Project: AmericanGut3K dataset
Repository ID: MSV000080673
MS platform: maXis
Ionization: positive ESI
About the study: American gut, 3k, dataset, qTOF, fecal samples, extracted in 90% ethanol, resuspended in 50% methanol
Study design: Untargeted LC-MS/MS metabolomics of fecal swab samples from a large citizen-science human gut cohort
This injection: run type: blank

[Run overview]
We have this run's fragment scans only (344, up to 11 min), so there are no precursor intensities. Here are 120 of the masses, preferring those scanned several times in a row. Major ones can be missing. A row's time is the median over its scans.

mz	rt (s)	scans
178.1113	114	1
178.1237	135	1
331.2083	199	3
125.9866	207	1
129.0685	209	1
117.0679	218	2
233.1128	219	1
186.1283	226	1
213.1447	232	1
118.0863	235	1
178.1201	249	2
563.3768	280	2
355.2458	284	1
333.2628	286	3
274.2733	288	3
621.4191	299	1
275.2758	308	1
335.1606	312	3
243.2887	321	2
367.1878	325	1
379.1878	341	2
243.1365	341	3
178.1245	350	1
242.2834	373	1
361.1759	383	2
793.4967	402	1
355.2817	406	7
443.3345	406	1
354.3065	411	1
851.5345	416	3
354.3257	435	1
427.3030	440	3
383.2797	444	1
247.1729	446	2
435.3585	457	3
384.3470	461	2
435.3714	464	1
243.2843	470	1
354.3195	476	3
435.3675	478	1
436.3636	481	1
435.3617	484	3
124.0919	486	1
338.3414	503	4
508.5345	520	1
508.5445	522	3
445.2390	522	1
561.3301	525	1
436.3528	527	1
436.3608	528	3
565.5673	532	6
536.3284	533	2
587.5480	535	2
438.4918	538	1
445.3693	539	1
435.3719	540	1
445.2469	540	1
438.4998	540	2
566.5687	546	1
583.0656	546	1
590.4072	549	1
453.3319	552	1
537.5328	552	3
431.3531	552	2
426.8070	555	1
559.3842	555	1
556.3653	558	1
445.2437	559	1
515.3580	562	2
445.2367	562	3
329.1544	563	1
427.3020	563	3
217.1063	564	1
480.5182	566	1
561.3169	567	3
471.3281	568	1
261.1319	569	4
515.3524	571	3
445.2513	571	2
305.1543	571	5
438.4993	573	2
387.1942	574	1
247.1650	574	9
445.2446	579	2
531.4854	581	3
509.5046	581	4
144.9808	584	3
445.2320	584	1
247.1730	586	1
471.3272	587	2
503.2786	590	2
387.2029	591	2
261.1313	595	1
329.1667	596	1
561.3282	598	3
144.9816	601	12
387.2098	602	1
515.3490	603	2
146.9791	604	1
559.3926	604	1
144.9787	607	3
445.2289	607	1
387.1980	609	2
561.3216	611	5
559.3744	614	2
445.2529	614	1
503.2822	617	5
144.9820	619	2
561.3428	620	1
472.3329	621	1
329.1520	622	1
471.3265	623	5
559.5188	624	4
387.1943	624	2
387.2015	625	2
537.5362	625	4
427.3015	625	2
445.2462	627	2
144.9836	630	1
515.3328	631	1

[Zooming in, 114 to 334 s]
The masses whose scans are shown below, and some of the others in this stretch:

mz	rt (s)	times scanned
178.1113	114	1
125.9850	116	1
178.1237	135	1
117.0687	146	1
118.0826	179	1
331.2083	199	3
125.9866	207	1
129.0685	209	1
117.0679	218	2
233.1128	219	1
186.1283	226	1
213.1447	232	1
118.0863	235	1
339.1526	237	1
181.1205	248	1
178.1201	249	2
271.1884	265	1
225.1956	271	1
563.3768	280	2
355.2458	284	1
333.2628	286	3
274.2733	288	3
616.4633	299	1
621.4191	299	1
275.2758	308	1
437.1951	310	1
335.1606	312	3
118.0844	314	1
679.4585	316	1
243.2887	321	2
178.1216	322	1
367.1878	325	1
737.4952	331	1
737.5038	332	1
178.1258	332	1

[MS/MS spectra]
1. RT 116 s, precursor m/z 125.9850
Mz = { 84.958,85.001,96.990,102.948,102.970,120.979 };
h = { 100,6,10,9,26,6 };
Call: Probably not a sample metabolite as such: calcium adduct ion, CaC3H4NO2+. (p = 0.65)

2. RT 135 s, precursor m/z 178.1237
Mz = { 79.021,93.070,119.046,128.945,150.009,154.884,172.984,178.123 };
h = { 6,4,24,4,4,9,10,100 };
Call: Composition C11H16NO+; not identified further. This scan alone may not settle the call.

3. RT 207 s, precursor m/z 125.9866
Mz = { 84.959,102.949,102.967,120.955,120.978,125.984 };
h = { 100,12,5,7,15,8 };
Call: Reads as inorganic or metal-containing ion. (p = 0.80)

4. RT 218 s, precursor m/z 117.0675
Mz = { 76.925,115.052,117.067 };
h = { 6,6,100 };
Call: Ion formula probably C7H10Na+. This scan alone may not settle the call.

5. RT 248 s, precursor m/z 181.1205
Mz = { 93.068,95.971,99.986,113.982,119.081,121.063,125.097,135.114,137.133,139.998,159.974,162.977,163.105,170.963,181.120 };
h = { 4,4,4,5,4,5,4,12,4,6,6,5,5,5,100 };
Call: Ion formula probably C9H18NaO2+. This scan alone may not settle the call.

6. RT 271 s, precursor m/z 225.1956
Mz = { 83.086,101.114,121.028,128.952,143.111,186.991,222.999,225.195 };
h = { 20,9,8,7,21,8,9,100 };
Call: Ion formula probably C13H25N2O+.

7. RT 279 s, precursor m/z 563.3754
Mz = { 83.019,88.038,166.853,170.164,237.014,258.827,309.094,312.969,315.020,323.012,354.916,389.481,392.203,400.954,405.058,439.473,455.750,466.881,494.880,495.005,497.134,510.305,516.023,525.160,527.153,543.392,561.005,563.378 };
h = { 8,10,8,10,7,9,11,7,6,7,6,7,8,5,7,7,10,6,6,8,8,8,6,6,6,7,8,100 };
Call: Composition C27H56NaO10+; not identified further. This ion alone may not settle the call.

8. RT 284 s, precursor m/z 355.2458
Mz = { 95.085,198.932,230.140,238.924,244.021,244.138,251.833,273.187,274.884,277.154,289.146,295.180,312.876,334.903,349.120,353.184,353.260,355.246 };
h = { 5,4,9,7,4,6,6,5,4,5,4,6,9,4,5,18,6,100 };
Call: Ion formula probably C18H36NaO5+. This ion alone may not settle the call.

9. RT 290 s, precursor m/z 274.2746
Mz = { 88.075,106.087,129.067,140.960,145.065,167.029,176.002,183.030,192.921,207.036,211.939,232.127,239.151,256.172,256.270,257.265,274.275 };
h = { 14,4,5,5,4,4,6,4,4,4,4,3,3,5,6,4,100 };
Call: Ion formula probably C16H36NO2+.

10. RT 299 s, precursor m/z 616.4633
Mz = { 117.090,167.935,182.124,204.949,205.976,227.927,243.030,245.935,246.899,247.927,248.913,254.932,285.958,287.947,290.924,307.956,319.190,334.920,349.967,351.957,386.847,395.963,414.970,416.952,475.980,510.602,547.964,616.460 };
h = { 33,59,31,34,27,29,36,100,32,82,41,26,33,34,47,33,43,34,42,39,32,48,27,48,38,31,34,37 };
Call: Ion formula probably C30H66NO11+. This scan alone may not settle the call. Much of the strong signal is not assigned to this ion.

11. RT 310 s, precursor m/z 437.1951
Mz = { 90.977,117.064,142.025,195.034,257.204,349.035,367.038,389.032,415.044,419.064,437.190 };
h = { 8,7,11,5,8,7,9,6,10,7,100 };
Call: Ion formula probably C24H30NaO6+. This scan alone may not settle the call.

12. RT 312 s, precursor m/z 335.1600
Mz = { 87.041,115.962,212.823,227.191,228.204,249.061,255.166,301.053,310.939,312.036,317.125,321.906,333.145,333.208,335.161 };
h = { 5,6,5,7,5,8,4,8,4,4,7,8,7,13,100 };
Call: Ion formula probably C20H24NaO3+. This ion alone may not settle the call.

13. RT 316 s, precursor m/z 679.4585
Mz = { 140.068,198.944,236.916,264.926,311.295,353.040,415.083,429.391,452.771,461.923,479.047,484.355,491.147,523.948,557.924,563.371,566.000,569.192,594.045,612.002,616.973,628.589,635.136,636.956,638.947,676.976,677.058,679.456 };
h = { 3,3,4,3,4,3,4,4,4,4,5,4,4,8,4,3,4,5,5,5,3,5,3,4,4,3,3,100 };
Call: Ion formula probably C33H68NaO12+. This ion alone may not settle the call.

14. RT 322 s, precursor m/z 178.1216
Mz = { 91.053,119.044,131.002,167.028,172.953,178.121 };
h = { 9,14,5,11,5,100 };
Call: Ion formula probably C11H16NO+.

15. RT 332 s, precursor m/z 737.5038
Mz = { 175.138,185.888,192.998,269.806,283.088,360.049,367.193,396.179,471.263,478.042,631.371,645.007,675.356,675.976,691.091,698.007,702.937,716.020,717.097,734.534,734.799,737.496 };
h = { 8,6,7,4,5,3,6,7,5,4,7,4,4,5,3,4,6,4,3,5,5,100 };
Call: Composition C36H74NaO13+; not identified further. This ion alone may not settle the call.

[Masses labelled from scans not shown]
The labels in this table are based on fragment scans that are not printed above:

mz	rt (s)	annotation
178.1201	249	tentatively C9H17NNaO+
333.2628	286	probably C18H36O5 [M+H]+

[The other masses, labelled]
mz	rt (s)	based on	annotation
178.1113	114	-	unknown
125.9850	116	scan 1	probably a calcium adduct ion
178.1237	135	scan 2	probably C11H16NO+
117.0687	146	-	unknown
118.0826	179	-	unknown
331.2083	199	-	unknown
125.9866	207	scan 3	probably an inorganic or metal-containing ion
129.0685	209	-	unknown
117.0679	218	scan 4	tentatively C7H10Na+
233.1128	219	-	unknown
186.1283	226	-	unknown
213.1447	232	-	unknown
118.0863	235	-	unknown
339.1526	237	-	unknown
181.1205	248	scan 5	tentatively C9H18NaO2+
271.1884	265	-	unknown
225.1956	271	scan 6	tentatively C13H25N2O+
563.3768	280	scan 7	probably C27H56NaO10+
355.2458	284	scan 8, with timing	probably [M+Na]+ of the molecule that gives 333.2628 (C18H36O5)
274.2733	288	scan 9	tentatively C16H36NO2+
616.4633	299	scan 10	tentatively C30H66NO11+ (the spectrum may be mixed)
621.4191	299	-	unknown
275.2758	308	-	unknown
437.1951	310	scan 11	tentatively C24H30NaO6+
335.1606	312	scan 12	tentatively C20H24NaO3+
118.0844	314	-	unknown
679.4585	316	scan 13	tentatively C33H68NaO12+
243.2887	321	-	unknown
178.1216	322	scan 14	tentatively C11H16NO+
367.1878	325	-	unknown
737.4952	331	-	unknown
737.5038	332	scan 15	probably C36H74NaO13+
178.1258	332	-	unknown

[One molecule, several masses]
- At 286 s, 2 masses probably come from one molecule, C18H36O5: 333.2628 [M+H]+ and 355.2458 [M+Na]+.